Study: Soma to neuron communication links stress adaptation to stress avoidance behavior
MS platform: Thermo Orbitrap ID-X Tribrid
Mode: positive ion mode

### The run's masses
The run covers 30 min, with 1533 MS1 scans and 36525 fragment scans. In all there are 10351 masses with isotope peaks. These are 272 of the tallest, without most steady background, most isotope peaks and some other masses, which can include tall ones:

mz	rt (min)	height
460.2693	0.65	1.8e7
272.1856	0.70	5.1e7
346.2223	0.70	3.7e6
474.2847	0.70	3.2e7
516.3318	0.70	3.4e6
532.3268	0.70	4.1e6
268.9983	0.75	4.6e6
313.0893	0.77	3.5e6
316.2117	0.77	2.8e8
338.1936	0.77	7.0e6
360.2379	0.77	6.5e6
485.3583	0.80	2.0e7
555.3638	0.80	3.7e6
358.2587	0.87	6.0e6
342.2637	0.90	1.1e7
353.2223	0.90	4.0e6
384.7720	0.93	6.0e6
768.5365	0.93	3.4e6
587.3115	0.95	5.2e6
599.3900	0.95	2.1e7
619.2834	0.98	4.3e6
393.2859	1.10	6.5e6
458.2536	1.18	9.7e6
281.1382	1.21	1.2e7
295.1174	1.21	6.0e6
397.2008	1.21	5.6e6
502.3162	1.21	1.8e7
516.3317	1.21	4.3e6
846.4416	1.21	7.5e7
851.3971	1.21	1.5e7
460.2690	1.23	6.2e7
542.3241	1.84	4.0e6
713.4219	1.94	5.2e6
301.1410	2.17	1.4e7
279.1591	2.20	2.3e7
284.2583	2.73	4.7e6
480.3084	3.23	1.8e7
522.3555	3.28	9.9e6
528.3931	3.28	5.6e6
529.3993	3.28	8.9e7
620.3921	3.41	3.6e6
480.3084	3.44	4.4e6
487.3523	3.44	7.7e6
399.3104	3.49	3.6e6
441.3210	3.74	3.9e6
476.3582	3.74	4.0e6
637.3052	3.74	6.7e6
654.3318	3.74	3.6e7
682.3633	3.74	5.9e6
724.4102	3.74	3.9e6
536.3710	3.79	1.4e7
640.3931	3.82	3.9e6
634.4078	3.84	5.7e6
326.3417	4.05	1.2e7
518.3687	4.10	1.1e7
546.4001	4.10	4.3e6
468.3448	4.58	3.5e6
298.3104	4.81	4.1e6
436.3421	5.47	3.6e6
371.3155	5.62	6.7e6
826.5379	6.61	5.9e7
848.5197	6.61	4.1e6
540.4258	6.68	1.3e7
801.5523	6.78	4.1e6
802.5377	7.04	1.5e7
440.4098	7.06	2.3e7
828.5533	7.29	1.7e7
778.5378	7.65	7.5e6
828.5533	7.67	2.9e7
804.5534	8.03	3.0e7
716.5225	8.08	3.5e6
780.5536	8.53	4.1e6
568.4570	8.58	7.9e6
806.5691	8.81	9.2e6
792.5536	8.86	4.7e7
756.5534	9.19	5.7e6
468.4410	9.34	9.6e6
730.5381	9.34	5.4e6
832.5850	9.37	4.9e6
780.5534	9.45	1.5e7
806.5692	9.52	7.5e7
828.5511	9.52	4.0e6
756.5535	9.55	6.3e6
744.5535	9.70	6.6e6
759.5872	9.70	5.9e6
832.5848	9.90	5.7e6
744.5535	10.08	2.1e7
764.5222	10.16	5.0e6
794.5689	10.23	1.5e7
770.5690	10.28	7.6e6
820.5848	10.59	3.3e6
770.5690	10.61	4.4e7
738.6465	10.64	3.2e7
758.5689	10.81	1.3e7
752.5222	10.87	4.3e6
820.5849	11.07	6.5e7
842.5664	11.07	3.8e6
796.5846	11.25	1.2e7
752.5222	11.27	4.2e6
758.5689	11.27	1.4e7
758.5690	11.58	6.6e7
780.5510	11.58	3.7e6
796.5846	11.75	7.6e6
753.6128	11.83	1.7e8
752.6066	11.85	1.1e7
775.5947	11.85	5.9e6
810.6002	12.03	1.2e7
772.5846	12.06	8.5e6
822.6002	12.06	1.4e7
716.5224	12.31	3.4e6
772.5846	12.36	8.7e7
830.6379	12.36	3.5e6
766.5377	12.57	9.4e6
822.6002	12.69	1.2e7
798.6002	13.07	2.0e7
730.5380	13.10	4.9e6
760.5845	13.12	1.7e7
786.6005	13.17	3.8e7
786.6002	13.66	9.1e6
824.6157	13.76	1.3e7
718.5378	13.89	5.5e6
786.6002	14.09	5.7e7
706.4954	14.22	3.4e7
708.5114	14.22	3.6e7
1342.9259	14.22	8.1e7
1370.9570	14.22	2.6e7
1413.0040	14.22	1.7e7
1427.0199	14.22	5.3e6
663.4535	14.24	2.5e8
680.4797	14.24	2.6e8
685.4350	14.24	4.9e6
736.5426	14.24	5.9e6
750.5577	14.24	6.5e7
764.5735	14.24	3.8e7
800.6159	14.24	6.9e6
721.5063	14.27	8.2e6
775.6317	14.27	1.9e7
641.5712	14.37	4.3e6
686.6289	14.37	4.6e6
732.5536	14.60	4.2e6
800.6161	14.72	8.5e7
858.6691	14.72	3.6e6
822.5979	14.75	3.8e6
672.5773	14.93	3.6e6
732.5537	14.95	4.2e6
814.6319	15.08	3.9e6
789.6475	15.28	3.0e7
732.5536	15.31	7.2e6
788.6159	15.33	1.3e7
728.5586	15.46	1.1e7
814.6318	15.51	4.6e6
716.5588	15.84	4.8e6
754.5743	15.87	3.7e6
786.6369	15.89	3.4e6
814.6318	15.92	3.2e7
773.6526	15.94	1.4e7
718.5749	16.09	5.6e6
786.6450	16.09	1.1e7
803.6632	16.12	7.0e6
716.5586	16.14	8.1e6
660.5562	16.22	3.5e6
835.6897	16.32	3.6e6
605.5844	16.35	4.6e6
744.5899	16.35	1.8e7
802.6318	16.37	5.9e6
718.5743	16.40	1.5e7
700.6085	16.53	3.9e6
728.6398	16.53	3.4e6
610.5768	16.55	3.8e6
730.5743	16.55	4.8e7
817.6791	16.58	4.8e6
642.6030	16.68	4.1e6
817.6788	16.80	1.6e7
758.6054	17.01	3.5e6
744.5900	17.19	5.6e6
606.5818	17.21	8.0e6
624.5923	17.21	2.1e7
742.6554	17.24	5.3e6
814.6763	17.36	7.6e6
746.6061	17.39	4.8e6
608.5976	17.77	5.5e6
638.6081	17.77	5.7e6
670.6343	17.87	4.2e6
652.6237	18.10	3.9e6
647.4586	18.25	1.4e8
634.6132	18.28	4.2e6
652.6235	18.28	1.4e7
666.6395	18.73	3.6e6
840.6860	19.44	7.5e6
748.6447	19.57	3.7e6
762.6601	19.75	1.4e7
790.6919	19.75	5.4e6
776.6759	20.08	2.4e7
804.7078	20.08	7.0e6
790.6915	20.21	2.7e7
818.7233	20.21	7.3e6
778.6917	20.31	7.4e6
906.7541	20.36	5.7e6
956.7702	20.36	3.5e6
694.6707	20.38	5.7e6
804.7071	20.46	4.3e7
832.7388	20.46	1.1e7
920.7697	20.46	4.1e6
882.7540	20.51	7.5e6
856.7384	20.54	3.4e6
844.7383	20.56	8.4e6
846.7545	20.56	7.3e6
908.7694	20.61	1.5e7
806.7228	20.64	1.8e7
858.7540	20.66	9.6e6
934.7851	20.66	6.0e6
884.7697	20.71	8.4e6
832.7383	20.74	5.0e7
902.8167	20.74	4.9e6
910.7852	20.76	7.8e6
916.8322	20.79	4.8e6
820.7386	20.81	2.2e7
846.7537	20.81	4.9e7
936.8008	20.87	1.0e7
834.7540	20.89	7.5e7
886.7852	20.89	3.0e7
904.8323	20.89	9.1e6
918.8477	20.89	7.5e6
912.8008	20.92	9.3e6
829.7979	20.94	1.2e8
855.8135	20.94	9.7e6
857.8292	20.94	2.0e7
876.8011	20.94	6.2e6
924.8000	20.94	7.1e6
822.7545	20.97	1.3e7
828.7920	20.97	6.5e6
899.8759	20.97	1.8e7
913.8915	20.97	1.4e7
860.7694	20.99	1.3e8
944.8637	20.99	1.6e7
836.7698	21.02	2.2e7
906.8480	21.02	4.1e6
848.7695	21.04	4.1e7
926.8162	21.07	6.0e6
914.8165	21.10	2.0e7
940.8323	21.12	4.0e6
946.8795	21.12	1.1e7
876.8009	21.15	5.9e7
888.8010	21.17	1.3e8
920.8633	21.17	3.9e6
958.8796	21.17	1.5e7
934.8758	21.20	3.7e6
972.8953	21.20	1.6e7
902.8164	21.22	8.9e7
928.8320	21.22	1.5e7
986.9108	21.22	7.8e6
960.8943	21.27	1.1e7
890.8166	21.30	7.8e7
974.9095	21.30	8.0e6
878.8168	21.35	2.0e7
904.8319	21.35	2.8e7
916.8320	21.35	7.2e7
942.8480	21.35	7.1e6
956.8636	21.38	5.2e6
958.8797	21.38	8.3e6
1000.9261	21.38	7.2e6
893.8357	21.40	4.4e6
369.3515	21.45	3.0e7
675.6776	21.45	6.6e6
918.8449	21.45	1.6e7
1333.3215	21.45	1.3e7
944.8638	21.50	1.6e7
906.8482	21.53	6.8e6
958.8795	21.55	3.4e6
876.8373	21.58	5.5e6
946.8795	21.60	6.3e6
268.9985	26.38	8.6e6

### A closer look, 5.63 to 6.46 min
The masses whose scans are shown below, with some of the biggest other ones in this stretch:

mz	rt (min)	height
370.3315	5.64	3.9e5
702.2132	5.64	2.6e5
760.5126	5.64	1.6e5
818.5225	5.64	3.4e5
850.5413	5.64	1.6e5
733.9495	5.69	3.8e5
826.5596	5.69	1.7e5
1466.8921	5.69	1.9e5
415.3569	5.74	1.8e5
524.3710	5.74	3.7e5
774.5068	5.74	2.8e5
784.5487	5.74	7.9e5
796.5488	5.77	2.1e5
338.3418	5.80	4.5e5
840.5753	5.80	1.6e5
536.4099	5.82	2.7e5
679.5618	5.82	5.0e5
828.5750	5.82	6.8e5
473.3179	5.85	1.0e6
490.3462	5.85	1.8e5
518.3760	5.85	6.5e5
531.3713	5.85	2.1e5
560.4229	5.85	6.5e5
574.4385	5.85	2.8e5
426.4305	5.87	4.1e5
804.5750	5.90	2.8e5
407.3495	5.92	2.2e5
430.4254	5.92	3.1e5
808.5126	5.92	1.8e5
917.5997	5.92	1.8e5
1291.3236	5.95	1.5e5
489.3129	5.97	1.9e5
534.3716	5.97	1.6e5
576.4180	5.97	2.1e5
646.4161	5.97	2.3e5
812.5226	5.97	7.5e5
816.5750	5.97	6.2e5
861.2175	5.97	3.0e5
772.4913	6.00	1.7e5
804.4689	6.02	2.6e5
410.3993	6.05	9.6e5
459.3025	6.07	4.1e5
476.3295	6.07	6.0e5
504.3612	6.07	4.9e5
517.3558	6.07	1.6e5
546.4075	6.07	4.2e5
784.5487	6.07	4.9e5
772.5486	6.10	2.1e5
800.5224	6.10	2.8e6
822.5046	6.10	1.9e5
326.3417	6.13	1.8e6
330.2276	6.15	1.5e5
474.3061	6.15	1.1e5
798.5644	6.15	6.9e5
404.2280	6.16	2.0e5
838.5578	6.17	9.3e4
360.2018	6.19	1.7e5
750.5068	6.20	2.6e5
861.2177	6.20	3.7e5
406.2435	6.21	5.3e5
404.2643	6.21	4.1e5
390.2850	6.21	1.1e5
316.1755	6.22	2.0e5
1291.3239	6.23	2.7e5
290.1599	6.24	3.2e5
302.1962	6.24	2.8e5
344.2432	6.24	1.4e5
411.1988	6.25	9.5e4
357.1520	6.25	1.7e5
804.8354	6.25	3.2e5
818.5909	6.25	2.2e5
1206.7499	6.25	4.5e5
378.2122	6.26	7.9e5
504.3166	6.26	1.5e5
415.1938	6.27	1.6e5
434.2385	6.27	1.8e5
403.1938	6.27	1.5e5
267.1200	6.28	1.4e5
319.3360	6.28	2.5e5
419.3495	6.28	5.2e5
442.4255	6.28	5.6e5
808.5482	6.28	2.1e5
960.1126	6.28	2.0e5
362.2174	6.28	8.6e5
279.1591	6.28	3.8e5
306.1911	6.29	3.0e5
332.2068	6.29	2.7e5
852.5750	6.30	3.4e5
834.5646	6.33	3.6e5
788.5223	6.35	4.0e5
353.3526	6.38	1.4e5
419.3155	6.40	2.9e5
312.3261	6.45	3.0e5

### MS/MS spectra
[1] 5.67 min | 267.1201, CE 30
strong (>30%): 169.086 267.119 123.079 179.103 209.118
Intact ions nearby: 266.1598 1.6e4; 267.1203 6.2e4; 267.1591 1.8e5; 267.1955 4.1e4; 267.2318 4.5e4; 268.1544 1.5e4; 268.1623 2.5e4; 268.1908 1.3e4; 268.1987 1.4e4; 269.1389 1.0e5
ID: Ion formula probably C12H20NaO5+. This spectrum alone may not be enough to confirm it. The spectrum may be mixed.
Assigned peaks: 267.119 precursor | 209.118 C12H17O3+ | 179.103 C9H16NaO2+ (loss of C3H4O3) | 169.086 C9H13O3+ (loss of C3H7NaO2)

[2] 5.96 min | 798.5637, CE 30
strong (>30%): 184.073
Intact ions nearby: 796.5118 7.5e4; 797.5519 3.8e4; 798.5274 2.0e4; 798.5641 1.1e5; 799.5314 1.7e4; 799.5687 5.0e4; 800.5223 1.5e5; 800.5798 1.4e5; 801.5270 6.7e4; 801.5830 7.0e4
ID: Lipid PC 36:4;O (C44H80NO9P, [M+H]+); chains and positions are not fixed.
Assigned peaks: 184.073 C5H15NO4P+

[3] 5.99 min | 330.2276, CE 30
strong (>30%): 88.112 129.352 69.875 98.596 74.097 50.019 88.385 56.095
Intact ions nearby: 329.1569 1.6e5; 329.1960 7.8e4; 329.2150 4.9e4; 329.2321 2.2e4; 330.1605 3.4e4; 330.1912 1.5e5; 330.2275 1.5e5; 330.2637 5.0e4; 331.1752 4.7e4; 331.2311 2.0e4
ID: Ion formula probably C17H32NO5+. Much of the strong signal is not assigned to this ion. The spectrum may be mixed.

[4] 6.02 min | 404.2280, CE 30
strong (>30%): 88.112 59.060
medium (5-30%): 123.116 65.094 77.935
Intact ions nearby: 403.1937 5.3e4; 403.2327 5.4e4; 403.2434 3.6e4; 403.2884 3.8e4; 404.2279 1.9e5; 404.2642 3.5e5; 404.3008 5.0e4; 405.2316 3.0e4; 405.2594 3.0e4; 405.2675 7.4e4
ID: Small ions: 123.116 C9H15+, 88.112 C5H14N+, 59.060 C2H7N2+. The spectrum may be mixed.

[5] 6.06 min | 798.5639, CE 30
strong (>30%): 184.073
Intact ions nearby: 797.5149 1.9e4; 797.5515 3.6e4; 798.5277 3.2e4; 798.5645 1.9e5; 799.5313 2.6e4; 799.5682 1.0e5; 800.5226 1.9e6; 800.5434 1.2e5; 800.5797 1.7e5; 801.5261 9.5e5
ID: Lipid PC 36:4;O (C44H80NO9P, [M+H]+); chains and positions are not fixed.
Assigned peaks: 184.073 C5H15NO4P+

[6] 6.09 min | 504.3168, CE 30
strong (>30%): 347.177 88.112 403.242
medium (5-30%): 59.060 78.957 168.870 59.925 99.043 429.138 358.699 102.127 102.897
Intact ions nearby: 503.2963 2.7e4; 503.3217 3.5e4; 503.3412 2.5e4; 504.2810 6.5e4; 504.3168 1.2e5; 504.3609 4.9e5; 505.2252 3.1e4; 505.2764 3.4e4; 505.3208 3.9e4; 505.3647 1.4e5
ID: Small ions: 102.127 C6H16N+, 88.112 C5H14N+, 59.060 C2H7N2+. The spectrum may be mixed.

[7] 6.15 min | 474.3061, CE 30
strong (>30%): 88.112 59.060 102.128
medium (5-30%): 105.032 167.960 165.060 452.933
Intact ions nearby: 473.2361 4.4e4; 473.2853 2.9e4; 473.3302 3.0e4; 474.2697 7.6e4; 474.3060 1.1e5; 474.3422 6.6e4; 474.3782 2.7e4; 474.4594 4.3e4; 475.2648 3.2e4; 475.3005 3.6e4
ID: Small ions: 102.128 C6H16N+, 88.112 C5H14N+, 59.060 C2H7N2+. The spectrum may be mixed.

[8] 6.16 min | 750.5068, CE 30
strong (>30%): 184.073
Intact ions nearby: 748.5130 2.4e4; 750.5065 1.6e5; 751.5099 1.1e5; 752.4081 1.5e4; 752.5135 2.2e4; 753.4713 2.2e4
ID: PC 34:6, C42H72NO8P, [M+H]+; phosphatidylcholine by its class-specific fragments.
Assigned peaks: 184.073 C5H15NO4P+

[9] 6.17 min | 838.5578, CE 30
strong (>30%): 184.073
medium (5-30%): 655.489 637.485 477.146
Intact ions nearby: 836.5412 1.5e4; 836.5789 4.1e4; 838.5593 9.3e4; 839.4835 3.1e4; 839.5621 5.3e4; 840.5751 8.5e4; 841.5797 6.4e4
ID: Composition C44H82NNaO10P+; not identified further. This ion alone may not settle the call.

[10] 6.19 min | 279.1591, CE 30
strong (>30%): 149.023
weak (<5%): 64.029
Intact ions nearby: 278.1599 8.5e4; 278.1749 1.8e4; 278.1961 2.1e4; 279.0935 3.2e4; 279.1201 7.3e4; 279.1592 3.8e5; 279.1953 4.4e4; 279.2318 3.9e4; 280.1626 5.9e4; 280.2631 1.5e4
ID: Composition C16H23O4+; not identified further.
Assigned peaks: 149.023 C8H5O3+
Structure candidates for C16H22O4 [M+H]+, most likely first: Dibutyl phthalate, CCCCOC(=O)c1ccccc1C(=O)OCCCC: 26% | Octyl hydrogen phthalate, CCCCCCCCOC(=O)c1ccccc1C(=O)O: 4% | Diisobutyl phthalate, CC(C)COC(=O)c1ccccc1C(=O)OCC(C)C: 4% | something else: 66%

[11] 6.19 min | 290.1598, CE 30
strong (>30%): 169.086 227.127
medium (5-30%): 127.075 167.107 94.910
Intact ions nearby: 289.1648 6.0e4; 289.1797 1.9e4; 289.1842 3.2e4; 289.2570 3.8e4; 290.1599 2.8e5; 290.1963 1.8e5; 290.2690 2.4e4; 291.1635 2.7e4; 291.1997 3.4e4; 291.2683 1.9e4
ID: Composition C13H24NO6+; not identified further.
Assigned peaks: 227.127 C12H19O4+ (loss of CH5NO2) | 169.086 C9H13O3+ | 167.107 C10H15O2+ | 127.075 C7H11O2+
Structure candidates for C13H23NO6 [M+H]+, most likely first: diethyl 2-[(2S)-4-methyl-1-nitropentan-2-yl]propanedioate, CCOC(=O)C(C(=O)OCC)C(CC(C)C)C[N+](=O)[O-]: 18% | something else: 82%

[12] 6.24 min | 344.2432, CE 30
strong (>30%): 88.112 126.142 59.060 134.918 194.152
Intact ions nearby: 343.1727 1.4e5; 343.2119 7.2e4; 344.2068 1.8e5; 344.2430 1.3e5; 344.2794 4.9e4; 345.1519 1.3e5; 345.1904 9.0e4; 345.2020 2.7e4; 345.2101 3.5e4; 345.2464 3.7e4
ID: Ion formula probably C18H34NO5+. This scan alone may not settle the call. The spectrum may be mixed.

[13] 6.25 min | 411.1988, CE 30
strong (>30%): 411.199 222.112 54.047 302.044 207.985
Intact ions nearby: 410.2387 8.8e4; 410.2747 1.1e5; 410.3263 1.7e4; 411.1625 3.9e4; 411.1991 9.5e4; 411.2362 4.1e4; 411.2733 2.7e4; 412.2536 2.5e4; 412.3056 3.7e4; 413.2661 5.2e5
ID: Ion formula probably C19H32NaO8+. This ion alone may not settle the call. The spectrum may be mixed.

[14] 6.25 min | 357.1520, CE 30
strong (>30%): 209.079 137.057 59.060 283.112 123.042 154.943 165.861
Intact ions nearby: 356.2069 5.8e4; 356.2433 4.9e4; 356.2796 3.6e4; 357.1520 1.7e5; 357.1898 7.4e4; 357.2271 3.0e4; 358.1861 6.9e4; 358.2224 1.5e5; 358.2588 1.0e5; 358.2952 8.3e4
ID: Ion formula probably C15H26NaO8+. This scan alone may not settle the call. The spectrum may be mixed.
Assigned peaks: 209.079 C9H14NaO4+ | 137.057 C6H10NaO2+ | 123.042 C5H8NaO2+

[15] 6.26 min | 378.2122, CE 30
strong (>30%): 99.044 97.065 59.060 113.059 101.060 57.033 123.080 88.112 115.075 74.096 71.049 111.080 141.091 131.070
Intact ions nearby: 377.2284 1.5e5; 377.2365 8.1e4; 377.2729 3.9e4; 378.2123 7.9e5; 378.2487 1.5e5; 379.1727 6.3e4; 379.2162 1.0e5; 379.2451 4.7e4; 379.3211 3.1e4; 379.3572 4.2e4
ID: Composition C17H32NO8+; not identified further.
Assigned peaks: 141.091 C8H13O2+ | 131.070 C6H11O3+ | 123.080 C8H11O+ | 115.075 C6H11O2+ | 113.059 C6H9O2+ | 111.080 C7H11O+ | 101.060 C5H9O2+ | 99.044 C5H7O2+ | 97.065 C6H9O+ | 71.049 C4H7O+ | 57.033 C3H5O+

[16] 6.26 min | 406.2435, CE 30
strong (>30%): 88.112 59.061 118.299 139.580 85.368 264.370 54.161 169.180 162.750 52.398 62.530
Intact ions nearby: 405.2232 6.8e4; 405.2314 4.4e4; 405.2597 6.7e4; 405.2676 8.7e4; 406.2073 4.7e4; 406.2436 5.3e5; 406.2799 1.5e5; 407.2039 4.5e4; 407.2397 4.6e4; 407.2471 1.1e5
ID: Ion formula probably C19H36NO8+. This scan alone may not settle the call. Much of the strong signal is not assigned to this ion.

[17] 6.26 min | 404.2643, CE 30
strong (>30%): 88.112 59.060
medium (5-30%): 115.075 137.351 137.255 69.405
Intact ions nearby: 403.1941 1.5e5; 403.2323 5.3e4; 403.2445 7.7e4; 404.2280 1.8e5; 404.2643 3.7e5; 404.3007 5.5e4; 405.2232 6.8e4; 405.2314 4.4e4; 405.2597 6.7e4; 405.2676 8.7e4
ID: Ion formula probably C20H38NO7+. This scan alone may not settle the call.
Assigned peaks: 115.075 C6H11O2+ | 88.112 C5H14N+

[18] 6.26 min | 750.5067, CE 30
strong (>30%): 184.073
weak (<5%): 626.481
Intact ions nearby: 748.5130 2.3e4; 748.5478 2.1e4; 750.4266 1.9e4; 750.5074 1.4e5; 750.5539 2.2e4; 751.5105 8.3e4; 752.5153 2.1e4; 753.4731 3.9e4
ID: Lipid: PC 34:6 (C42H72NO8P, [M+H]+).
Assigned peaks: 184.073 C5H15NO4P+

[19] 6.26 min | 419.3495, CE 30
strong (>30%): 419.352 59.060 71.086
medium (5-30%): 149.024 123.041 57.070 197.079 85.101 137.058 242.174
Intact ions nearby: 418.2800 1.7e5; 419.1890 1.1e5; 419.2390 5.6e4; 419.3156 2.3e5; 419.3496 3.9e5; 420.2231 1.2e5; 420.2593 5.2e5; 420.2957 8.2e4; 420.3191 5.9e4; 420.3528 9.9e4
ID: Small ions: 85.101 C6H13+, 71.086 C5H11+, 59.060 C2H7N2+, 57.070 C4H9+. The spectrum may be mixed.

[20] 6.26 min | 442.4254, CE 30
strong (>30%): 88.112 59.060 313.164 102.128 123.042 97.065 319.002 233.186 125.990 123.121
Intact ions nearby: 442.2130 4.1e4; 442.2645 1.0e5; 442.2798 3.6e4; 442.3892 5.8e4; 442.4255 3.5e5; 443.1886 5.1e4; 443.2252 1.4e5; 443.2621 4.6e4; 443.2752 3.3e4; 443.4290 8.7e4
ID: Ion formula probably C27H56NO3+. Much of the strong signal is not assigned to this ion. The spectrum may be mixed.

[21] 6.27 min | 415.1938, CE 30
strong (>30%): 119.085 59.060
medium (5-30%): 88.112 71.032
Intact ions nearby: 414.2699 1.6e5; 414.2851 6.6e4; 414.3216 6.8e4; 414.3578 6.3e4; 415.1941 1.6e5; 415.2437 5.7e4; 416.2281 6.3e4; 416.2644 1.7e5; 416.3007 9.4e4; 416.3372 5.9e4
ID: Ion formula probably C18H32NaO9+. This ion alone may not settle the call. The spectrum may be mixed.
Assigned peaks: 119.085 C9H11+

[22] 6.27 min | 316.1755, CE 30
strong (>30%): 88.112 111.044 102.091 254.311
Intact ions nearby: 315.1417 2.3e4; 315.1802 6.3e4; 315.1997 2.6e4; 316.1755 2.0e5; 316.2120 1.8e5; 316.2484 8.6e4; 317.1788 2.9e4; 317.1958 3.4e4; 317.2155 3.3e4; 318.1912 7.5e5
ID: Ion formula probably C15H26NO6+. This scan alone may not settle the call. The spectrum may be mixed.
Assigned peaks: 111.044 C6H7O2+ | 102.091 C5H12NO+ | 88.112 C5H14N+

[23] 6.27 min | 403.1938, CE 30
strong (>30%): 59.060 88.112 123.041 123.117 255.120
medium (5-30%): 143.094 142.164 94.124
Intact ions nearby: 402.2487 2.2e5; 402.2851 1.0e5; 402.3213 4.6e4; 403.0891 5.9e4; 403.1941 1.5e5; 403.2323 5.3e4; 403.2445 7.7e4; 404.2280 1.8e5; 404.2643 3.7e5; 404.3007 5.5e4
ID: Small ions: 123.117 C9H15+, 88.112 C5H14N+, 59.060 C2H7N2+. The spectrum may be mixed.

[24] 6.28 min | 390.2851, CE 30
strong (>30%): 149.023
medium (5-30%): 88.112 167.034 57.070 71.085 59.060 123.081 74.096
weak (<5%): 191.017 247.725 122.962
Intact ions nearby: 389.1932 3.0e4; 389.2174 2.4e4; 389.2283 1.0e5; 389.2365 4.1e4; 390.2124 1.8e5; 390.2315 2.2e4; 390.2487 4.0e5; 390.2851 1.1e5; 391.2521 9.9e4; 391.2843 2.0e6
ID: Ion formula probably C20H40NO6+. This ion alone may not settle the call. The spectrum may be mixed.
Assigned peaks: 167.034 C8H7O4+ | 149.023 C8H5O3+ | 123.081 C8H11O+ | 88.112 C5H14N+ | 74.096 C4H12N+ | 71.085 C5H11+ | 57.070 C4H9+

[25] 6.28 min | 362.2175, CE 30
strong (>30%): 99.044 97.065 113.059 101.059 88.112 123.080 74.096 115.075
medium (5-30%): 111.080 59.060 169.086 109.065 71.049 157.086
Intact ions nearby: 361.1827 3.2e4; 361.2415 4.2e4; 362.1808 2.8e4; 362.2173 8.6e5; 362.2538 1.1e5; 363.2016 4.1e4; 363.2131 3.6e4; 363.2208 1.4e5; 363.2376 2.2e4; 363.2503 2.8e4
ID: Composition C17H32NO7+; not identified further.
Assigned peaks: 169.086 C9H13O3+ | 157.086 C8H13O3+ | 123.080 C8H11O+ | 115.075 C6H11O2+ | 113.059 C6H9O2+ | 111.080 C7H11O+ | 109.065 C7H9O+ | 101.059 C5H9O2+ | 99.044 C5H7O2+ | 97.065 C6H9O+ | 71.049 C4H7O+

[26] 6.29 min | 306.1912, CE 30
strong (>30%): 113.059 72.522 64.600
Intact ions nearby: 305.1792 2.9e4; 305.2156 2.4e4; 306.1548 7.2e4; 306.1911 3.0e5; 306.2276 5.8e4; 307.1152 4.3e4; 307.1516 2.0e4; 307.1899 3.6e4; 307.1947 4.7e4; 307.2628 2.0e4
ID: Composition C14H28NO6+; not identified further. This scan alone may not settle the call.
Assigned peaks: 113.059 C6H9O2+

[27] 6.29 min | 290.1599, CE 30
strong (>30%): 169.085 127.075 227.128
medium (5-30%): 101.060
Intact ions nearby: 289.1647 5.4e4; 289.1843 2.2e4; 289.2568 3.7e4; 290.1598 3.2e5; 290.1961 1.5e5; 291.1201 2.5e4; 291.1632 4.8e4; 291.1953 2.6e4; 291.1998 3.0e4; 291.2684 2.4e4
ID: Composition C13H24NO6+; not identified further.
Assigned peaks: 227.128 C12H19O4+ (loss of CH5NO2) | 169.085 C9H13O3+ | 127.075 C7H11O2+ | 101.060 C5H9O2+

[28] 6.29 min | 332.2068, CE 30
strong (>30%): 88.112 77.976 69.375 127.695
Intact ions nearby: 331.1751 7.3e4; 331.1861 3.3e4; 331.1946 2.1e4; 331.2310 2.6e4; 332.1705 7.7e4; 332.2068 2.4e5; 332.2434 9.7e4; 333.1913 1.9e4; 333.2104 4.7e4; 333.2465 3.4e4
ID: Ion formula probably C16H30NO6+. This scan alone may not settle the call. Much of the strong signal is not assigned to this ion.

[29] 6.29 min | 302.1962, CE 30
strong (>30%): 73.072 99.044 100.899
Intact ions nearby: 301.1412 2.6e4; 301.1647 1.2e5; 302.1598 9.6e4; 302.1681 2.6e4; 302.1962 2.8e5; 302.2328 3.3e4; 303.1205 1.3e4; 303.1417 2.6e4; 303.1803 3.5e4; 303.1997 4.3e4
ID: Composition C15H28NO5+; not identified further. This scan alone may not settle the call.

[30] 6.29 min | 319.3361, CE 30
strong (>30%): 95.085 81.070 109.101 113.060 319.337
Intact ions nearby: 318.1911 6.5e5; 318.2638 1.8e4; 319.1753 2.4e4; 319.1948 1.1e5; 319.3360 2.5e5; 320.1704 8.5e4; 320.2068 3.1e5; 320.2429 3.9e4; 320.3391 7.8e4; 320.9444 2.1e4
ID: Composition C23H43+; not identified further.
Assigned peaks: 319.337 precursor | 109.101 C8H13+ | 95.085 C7H11+ | 81.070 C6H9+

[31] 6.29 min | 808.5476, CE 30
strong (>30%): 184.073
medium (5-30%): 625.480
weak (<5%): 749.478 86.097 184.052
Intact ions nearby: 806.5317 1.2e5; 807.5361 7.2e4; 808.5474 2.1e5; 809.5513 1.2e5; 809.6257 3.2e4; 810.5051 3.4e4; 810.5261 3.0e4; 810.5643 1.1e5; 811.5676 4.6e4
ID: Ion formula probably C43H80NNaO9P+. This ion alone may not settle the call.
Assigned peaks: 86.097 C5H12N+

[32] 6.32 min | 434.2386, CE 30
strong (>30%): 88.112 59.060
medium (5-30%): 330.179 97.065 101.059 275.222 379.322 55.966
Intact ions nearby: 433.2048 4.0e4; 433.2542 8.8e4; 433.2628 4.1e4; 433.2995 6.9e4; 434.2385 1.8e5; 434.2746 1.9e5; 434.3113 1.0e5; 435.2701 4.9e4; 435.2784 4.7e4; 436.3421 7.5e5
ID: Small ions: 101.059 C5H9O2+, 97.065 C6H9O+, 88.112 C5H14N+, 59.060 C2H7N2+. The spectrum may be mixed.

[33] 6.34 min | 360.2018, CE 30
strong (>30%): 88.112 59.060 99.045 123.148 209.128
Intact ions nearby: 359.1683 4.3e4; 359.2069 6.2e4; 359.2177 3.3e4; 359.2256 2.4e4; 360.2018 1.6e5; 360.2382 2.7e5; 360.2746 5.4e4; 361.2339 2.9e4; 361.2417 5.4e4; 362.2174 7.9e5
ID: Composition C17H30NO7+; not identified further. This ion alone may not settle the call.
Assigned peaks: 99.045 C5H7O2+ | 88.112 C5H14N+

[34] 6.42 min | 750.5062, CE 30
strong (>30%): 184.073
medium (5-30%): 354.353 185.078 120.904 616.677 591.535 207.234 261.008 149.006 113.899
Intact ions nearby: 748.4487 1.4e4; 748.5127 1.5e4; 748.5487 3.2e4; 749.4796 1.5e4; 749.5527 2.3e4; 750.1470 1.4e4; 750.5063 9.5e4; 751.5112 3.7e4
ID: Fragments are those of a phosphatidylcholine. Mass fits PC 34:6, C42H72NO8P, as [M+H]+. Sum composition; the individual chains are not resolved.
Assigned peaks: 591.535 C38H71O4+ | 184.073 C5H15NO4P+

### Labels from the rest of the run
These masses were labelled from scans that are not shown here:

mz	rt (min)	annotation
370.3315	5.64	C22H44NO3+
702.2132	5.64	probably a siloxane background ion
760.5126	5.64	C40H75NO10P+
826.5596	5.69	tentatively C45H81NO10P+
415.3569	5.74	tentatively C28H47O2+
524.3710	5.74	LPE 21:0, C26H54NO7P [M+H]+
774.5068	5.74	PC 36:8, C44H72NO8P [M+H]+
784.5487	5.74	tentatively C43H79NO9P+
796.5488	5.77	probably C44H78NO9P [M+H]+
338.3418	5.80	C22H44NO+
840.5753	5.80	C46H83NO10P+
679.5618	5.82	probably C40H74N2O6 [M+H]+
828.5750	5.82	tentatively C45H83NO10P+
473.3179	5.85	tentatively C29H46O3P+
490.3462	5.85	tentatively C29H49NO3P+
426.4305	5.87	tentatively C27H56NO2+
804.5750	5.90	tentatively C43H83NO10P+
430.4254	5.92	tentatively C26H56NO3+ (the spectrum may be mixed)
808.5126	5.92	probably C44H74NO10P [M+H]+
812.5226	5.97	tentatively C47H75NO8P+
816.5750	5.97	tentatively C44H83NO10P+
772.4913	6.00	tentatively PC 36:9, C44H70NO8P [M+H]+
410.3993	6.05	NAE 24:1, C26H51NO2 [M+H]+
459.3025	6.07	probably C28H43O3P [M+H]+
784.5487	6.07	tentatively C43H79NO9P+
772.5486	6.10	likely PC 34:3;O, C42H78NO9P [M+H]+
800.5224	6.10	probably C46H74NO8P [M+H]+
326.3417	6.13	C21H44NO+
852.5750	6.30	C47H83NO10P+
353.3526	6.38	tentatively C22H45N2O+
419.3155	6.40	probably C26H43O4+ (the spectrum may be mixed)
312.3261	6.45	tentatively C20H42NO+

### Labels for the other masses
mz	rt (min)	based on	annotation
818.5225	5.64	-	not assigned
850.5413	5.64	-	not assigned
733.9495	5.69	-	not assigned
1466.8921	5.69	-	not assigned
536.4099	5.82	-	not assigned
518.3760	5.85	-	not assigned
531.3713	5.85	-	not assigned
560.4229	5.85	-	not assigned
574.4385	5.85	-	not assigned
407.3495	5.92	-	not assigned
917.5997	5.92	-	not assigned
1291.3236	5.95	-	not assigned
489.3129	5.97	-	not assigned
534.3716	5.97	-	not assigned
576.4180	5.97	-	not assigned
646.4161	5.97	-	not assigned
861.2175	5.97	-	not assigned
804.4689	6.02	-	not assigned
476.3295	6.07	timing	probably [M+NH4]+ of the molecule that gives 459.3025 (C28H43O3P)
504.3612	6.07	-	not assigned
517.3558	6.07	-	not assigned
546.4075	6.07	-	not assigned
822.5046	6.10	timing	probably [M+Na]+ of the molecule that gives 800.5224 (C46H74NO8P)
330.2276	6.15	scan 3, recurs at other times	tentatively C17H32NO5+ (the spectrum may be mixed) (perhaps background, or a peak's tail)
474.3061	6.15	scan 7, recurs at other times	not assigned (perhaps background, or a peak's tail)
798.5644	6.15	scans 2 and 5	PC 36:4;O, C44H80NO9P [M+H]+
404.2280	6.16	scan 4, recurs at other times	not assigned (perhaps background, or a peak's tail)
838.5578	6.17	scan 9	probably C44H82NNaO10P+
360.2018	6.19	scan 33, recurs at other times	probably C17H30NO7+ (perhaps background, or a peak's tail)
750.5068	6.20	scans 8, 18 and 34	PC 34:6, C42H72NO8P [M+H]+
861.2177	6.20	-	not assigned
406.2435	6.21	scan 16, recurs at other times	tentatively C19H36NO8+ (the spectrum may be mixed) (perhaps background, or a peak's tail)
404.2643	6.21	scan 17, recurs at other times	tentatively C20H38NO7+ (perhaps background, or a peak's tail)
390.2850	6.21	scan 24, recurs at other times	tentatively C20H40NO6+ (the spectrum may be mixed) (perhaps background, or a peak's tail)
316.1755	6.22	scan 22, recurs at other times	tentatively C15H26NO6+ (the spectrum may be mixed) (perhaps background, or a peak's tail)
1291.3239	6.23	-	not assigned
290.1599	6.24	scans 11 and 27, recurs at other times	C13H24NO6+ (perhaps background, or a peak's tail)
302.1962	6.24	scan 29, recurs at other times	probably C15H28NO5+ (perhaps background, or a peak's tail)
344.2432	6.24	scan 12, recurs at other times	tentatively C18H34NO5+ (the spectrum may be mixed) (perhaps background, or a peak's tail)
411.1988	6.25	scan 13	tentatively C19H32NaO8+ (the spectrum may be mixed)
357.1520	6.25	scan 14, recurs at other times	tentatively C15H26NaO8+ (the spectrum may be mixed) (perhaps background, or a peak's tail)
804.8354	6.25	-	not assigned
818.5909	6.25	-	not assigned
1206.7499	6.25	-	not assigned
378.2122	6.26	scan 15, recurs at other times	C17H32NO8+ (perhaps background, or a peak's tail)
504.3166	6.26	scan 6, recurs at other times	not assigned (perhaps background, or a peak's tail)
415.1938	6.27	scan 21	tentatively C18H32NaO9+ (the spectrum may be mixed)
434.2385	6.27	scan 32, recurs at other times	not assigned (perhaps background, or a peak's tail)
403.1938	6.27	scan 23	not assigned
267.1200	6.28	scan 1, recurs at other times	tentatively C12H20NaO5+ (the spectrum may be mixed) (perhaps background, or a peak's tail)
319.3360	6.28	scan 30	C23H43+
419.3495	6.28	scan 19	not assigned
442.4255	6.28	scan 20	tentatively C27H56NO3+ (the spectrum may be mixed)
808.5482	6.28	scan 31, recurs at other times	tentatively C43H80NNaO9P+ (perhaps background, or a peak's tail)
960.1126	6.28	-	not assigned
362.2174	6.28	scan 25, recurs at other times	C17H32NO7+ (perhaps background, or a peak's tail)
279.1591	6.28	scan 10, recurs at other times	C16H23O4+ (perhaps background, or a peak's tail)
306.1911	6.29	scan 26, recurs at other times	probably C14H28NO6+ (perhaps background, or a peak's tail)
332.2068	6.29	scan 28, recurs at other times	tentatively C16H30NO6+ (the spectrum may be mixed) (perhaps background, or a peak's tail)
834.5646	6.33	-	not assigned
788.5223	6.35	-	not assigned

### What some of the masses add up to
- At 6.07 min, 2 masses probably come from one molecule, C28H43O3P: 459.3025 [M+H]+ and 476.3295 [M+NH4]+.
- At 6.10 min, 2 masses probably come from one molecule, C46H74NO8P: 800.5224 [M+H]+ and 822.5046 [M+Na]+.